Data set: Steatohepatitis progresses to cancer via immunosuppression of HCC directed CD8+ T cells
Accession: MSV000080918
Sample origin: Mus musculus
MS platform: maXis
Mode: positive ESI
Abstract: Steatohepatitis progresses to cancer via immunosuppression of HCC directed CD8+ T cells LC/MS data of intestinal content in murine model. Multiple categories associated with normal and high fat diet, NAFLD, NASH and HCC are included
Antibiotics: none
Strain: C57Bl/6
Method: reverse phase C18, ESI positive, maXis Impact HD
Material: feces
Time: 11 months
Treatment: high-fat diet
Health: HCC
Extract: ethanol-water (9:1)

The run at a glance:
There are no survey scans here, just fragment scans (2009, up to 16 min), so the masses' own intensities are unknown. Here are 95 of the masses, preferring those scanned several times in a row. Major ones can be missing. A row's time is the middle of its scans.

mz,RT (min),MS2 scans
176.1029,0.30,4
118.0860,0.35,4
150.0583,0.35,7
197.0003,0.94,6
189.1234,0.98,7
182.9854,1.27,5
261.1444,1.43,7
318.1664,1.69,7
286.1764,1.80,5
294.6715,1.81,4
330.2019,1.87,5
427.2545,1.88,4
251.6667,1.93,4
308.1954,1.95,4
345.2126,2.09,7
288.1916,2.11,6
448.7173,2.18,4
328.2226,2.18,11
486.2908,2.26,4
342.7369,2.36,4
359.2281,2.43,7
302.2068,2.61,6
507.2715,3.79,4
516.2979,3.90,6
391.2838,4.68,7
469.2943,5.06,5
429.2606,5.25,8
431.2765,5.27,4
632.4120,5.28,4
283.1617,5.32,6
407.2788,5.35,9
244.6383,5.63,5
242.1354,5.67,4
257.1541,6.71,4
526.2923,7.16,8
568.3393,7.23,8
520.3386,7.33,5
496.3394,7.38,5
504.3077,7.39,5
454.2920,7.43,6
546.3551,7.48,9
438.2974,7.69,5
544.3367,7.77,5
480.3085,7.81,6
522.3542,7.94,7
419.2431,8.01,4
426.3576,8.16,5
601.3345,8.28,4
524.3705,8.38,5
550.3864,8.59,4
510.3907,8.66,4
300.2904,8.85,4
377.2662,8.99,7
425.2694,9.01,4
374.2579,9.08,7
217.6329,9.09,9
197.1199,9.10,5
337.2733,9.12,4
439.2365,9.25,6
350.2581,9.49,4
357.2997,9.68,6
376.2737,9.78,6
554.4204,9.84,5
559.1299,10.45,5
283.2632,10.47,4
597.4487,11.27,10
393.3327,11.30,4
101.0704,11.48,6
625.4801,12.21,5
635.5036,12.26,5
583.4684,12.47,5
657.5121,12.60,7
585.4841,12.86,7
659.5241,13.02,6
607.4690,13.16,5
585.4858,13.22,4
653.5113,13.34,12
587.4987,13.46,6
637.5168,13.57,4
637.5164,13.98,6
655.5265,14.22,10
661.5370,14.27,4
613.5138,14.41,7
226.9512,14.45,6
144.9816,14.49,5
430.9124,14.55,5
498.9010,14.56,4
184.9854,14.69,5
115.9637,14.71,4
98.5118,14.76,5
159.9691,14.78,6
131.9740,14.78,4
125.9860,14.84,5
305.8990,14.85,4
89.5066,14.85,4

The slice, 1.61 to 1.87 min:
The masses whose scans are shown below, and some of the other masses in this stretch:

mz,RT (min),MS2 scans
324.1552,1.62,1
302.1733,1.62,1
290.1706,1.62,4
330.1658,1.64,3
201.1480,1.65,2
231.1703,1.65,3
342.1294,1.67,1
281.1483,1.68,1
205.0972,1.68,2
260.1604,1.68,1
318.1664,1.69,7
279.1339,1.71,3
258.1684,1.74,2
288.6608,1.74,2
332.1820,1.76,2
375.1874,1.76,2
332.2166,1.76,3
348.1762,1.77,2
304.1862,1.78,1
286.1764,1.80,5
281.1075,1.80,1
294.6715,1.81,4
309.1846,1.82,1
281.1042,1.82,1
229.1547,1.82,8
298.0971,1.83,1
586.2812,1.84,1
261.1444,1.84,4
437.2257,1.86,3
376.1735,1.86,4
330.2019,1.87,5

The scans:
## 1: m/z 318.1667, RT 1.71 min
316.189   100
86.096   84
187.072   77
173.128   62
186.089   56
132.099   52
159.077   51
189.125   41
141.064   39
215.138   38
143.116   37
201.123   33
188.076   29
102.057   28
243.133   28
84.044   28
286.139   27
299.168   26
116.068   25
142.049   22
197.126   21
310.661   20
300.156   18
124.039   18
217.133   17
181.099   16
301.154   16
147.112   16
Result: Likely formula C13H23N3O6 ([M+H]+, ion C13H24N3O6+).
Annotated peaks: 286.139 C12H20N3O5+ | 243.133 C11H19N2O4+ | 215.138 C10H19N2O3+ | 201.123 C9H17N2O3+ | 189.125 C11H15N3+• | 187.072 C7H11N2O4+ | 173.128 C8H17N2O2+ | 159.077 C6H11N2O3+ | 147.112 C6H15N2O2+ | 142.049 C6H8NO3+ | 124.039 C6H6NO2+ | 86.096 C5H12N+ | 84.044 C4H6NO+

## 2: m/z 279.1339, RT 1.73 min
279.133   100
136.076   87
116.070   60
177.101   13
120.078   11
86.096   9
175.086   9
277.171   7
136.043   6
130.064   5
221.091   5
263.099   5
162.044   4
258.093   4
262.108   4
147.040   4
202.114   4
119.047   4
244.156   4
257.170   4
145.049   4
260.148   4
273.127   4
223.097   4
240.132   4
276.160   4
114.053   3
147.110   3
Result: [M+H]+ of C14H18N2O4; probably tyrosyl-proline, NC(Cc1ccc(O)cc1)C(=O)N1CCCC1C(=O)O or a near isomer. Likely class: Carboxylic acids and derivatives.
Structure candidates for C14H18N2O4 [M+H]+, most likely first: tyrosyl-proline, NC(Cc1ccc(O)cc1)C(=O)N1CCCC1C(=O)O (0.45) | other (0.55)
Annotated peaks: 279.133 C14H19N2O4+ precursor | 221.091 C11H13N2O3+ | 177.101 C10H13N2O+ | 175.086 C10H11N2O+ | 147.040 C4H7N2O4+ | 145.049 C6H9O4+ | 136.076 C8H10NO+ | 116.070 C5H10NO2+ | 86.096 C5H12N+

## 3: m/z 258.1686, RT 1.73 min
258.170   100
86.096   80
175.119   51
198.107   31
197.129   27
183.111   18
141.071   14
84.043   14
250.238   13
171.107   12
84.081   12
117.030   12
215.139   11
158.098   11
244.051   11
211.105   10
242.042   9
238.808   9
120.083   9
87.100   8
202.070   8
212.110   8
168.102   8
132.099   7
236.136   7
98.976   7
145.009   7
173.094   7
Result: By mass alone: 168.102 C9H14NO2+, 86.096 C5H12N+, 84.081 C5H10N+, 84.043 C4H6NO+. Possible markers: 86.096 (leucine or isoleucine immonium), 84.043 (glutamate or glutamine fragment). Formula: undetermined. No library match.

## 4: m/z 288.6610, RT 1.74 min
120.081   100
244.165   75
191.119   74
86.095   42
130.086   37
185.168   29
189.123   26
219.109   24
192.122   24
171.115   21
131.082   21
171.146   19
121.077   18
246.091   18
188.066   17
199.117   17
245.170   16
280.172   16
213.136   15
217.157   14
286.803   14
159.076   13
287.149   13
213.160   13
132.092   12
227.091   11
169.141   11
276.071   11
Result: Formula: undetermined. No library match.

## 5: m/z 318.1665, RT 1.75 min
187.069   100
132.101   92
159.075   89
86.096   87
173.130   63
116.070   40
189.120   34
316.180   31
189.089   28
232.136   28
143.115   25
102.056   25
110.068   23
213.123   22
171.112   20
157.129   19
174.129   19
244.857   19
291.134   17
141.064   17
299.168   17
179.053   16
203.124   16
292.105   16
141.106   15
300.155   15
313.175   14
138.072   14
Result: The ion is C13H24N3O6+. This scan alone may not settle the call.

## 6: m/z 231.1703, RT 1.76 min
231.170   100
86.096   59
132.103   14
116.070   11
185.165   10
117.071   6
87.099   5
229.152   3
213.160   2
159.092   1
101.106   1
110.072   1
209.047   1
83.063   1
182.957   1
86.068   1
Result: Likely formula C11H22N2O3 ([M+H]+, ion C11H23N2O3+). Likely class: Carboxylic acids and derivatives.
Annotated peaks: 231.170 C11H23N2O3+ precursor | 185.165 C10H21N2O+ | 116.070 C5H10NO2+ | 86.096 C5H12N+

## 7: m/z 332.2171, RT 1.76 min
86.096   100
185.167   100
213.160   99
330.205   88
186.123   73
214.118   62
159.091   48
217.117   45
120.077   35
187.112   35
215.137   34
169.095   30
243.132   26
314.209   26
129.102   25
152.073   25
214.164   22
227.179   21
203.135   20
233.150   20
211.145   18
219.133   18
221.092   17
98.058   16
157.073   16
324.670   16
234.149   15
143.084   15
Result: Tentative composition C15H30N3O5+.
Structure candidates for C15H29N3O5 [M+H]+, most likely first: Leu-Val-Thr, CC(C)CC(N)C(=O)NC(C(=O)NC(C(=O)O)C(C)O)C(C)C (0.05) | Leu-Thr-Val, CC(C)CC(N)C(=O)NC(C(=O)NC(C(=O)O)C(C)C)C(C)O (0.03) | Ile-Ser-Ile, CCC(C)C(N)C(=O)NC(CO)C(=O)NC(C(=O)O)C(C)CC (0.03) | other (0.89)
Annotated peaks: 243.132 C11H19N2O4+ | 219.133 C9H19N2O4+ | 215.137 C10H19N2O3+ | 214.118 C9H16N3O3+ | 213.160 C11H21N2O2+ | 187.112 C13H15O+ | 186.123 C8H16N3O2+ | 159.091 C10H11N2+ | 129.102 C6H13N2O+ | 120.077 C3H10N3O2+ | 86.096 C5H12N+

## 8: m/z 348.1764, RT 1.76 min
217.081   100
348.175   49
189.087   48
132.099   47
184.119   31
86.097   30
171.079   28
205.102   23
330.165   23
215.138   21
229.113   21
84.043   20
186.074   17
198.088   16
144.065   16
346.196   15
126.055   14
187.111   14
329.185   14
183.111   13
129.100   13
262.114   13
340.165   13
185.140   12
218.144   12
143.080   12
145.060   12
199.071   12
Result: Tentative composition C14H26N3O7+.
Structure candidates for C14H25N3O7 [M+H]+, most likely first: Ser-Glu-Ile, CCC(C)C(NC(=O)C(CCC(=O)O)NC(=O)C(N)CO)C(=O)O (0.19) | Thr-Asp-Ile, CCC(C)C(NC(=O)C(CC(=O)O)NC(=O)C(N)C(C)O)C(=O)O (0.11) | Ser-Glu-Leu, CC(C)CC(NC(=O)C(CCC(=O)O)NC(=O)C(N)CO)C(=O)O (0.10) | Thr-Asp-Leu, CC(C)CC(NC(=O)C(CC(=O)O)NC(=O)C(N)C(C)O)C(=O)O (0.08) | other (0.52)
Annotated peaks: 348.175 C14H26N3O7+ precursor | 330.165 C14H24N3O6+ | 217.081 C8H13N2O5+ | 215.138 C10H19N2O3+ | 199.071 C8H11N2O4+ | 198.088 C10H14O4+• | 189.087 C7H13N2O4+ | 187.111 C13H15O+ | 171.079 C12H11O+ | 145.060 C5H9N2O3+ | 144.065 C6H10NO3+ | 126.055 C6H8NO2+ | 86.097 C5H12N+

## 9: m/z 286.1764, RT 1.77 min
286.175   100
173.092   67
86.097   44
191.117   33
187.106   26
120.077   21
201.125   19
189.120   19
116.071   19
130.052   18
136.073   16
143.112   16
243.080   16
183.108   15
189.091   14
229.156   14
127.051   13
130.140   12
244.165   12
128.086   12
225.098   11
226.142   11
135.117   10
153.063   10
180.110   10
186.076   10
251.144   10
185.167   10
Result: Likely formula C13H23N3O4 ([M+H]+, ion C13H24N3O4+). This scan alone may not settle the call.
Structure candidates for C13H23N3O4 [M+H]+, most likely first: CC(C)CC(N)C(=O)NCC(=O)N1CCCC1C(=O)O (0.16) | Ile-Gly-Pro, CCC(C)C(N)C(=O)NCC(=O)N1CCCC1C(=O)O (0.13) | CC(C)CC1NC(=O)C(CCCN)NC(=O)COC1=O (in silico) (0.03) | other (0.68)
Annotated peaks: 286.175 C13H24N3O4+ precursor | 244.165 C11H22N3O3+ | 225.098 C11H15NO4+• | 201.125 C12H15N3+• | 191.117 C11H15N2O+ | 189.091 C12H13O2+ | 186.076 C8H12NO4+ | 173.092 C7H13N2O3+ | 135.117 C10H15+ | 130.052 C8H6N2+• | 120.077 C3H10N3O2+ | 86.097 C5H12N+

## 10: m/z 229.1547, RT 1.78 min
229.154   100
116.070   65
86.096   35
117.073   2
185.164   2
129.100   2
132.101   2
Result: [M+H]+ of C11H20N2O3; a weak lead is H-Ile-Pro-OH, CCC(C)C(N)C(=O)N1CCCC1C(=O)O or something close to it. Likely class: Carboxylic acids and derivatives.
Structure candidates for C11H20N2O3 [M+H]+, most likely first: H-Ile-Pro-OH, CCC(C)C(N)C(=O)N1CCCC1C(=O)O (0.18) | Leucylproline, CC(C)CC(N)C(=O)N1CCCC1C(=O)O (0.14) | other (0.68)
Annotated peaks: 229.154 C11H21N2O3+ precursor | 116.070 C5H10NO2+ | 86.096 C5H12N+

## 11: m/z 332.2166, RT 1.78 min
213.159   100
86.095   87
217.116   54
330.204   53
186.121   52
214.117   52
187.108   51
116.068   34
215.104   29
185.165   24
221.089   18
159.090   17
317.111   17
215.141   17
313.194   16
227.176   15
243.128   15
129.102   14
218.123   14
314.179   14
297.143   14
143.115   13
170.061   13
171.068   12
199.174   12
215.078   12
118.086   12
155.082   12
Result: Tentative composition C15H30N3O5+. This scan alone may not settle the call.

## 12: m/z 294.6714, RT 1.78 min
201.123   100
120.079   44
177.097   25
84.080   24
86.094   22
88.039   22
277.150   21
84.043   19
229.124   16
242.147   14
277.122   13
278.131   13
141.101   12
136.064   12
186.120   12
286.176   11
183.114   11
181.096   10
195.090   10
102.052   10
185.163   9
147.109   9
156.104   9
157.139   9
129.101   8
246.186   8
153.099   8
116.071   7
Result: By mass alone: 88.039 C3H6NO2+, 84.080 C5H10N+. Possible markers: 84.080 (lysine or pipecolate immonium). Formula: undetermined. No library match.

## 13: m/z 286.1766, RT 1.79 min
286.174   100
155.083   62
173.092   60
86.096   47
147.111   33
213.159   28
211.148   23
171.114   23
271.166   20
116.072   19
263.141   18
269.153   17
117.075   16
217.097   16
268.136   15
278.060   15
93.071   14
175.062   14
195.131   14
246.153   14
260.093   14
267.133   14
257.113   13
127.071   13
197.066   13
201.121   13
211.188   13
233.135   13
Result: Tentative composition C13H24N3O4+.

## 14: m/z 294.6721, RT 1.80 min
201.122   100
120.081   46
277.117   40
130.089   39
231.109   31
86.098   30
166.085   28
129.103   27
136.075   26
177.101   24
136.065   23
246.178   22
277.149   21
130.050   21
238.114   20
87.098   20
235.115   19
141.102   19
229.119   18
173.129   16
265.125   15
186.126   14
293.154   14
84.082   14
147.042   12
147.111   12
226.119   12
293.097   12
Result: Formula: undetermined. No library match.

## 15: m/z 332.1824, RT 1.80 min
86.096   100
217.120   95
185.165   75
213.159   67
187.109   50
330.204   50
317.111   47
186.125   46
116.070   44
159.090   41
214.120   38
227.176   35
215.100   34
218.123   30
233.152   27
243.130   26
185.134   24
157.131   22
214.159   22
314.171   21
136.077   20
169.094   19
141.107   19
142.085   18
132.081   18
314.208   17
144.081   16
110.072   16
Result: Likely formula C14H25N3O6 ([M+H]+, ion C14H26N3O6+). This scan alone may not settle the call.
Annotated peaks: 314.171 C14H24N3O5+ | 233.152 C13H19N3O+• | 227.176 C12H23N2O2+ | 217.120 C12H15N3O+• | 213.159 C11H21N2O2+ | 185.165 C10H21N2O+ | 144.081 C10H10N+ | 132.081 C9H10N+ | 116.070 C5H10NO2+ | 86.096 C5H12N+

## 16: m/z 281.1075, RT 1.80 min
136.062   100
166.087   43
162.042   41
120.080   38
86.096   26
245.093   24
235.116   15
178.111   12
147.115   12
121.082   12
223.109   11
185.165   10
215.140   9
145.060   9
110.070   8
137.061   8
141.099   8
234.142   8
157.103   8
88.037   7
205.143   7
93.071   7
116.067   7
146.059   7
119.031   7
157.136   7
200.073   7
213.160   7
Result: By mass alone: 166.087 C9H12NO2+, 120.080 C8H10N+, 110.070 C5H8N3+, 86.096 C5H12N+. Possible markers: 120.080 (phenylalanine immonium), 86.096 (leucine or isoleucine immonium). Formula: undetermined. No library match.

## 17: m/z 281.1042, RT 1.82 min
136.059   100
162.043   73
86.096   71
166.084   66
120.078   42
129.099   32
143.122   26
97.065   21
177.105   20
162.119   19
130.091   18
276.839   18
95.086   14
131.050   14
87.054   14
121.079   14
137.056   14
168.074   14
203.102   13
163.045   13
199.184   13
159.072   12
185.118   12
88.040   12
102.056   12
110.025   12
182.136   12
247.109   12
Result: By mass alone: 97.065 C6H9O+, 88.040 C3H6NO2+, 86.096 C5H12N+. Possible markers: 86.096 (leucine or isoleucine immonium). Formula: undetermined. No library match.

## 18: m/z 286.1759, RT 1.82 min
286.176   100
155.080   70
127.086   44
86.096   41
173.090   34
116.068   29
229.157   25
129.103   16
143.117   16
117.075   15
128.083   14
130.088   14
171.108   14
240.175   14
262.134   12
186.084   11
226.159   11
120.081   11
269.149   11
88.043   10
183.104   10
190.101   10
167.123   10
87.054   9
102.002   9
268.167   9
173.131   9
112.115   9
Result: Likely formula C13H23N3O4 ([M+H]+, ion C13H24N3O4+).

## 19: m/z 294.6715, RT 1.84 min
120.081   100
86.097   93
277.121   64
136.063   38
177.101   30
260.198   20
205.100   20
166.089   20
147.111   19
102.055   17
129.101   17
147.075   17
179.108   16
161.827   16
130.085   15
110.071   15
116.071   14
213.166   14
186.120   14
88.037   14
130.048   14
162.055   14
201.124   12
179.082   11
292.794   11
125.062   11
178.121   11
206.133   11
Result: By mass alone: 86.097 C5H12N+. Possible markers: 86.097 (leucine or isoleucine immonium). Formula: undetermined. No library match.

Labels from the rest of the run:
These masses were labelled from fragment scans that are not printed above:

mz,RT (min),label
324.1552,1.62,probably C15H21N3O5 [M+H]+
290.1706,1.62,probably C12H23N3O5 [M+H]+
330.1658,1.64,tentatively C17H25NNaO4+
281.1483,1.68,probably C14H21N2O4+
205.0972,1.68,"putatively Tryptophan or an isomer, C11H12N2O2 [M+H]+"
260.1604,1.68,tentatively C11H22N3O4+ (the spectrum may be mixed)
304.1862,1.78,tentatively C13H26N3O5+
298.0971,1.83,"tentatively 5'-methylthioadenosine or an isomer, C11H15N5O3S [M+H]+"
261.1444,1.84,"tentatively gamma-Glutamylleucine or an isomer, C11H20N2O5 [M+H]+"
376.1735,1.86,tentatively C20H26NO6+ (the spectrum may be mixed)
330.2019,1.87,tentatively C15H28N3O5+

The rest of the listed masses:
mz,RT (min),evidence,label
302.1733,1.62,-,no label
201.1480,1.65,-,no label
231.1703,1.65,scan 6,probably C11H22N2O3 [M+H]+
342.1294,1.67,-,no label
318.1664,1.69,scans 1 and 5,probably C13H23N3O6 [M+H]+
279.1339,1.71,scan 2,"likely tyrosyl-proline or an isomer, C14H18N2O4 [M+H]+"
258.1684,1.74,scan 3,no label
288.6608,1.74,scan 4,no label
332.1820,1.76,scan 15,probably C14H25N3O6 [M+H]+
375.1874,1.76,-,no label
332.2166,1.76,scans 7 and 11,tentatively C15H30N3O5+
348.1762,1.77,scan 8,tentatively C14H26N3O7+
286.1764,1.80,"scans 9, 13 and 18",probably C13H23N3O4 [M+H]+
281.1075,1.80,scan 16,no label
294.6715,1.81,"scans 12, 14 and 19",no label
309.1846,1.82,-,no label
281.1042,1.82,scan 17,no label
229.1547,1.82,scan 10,"tentatively H-Ile-Pro-OH or an isomer, C11H20N2O3 [M+H]+"
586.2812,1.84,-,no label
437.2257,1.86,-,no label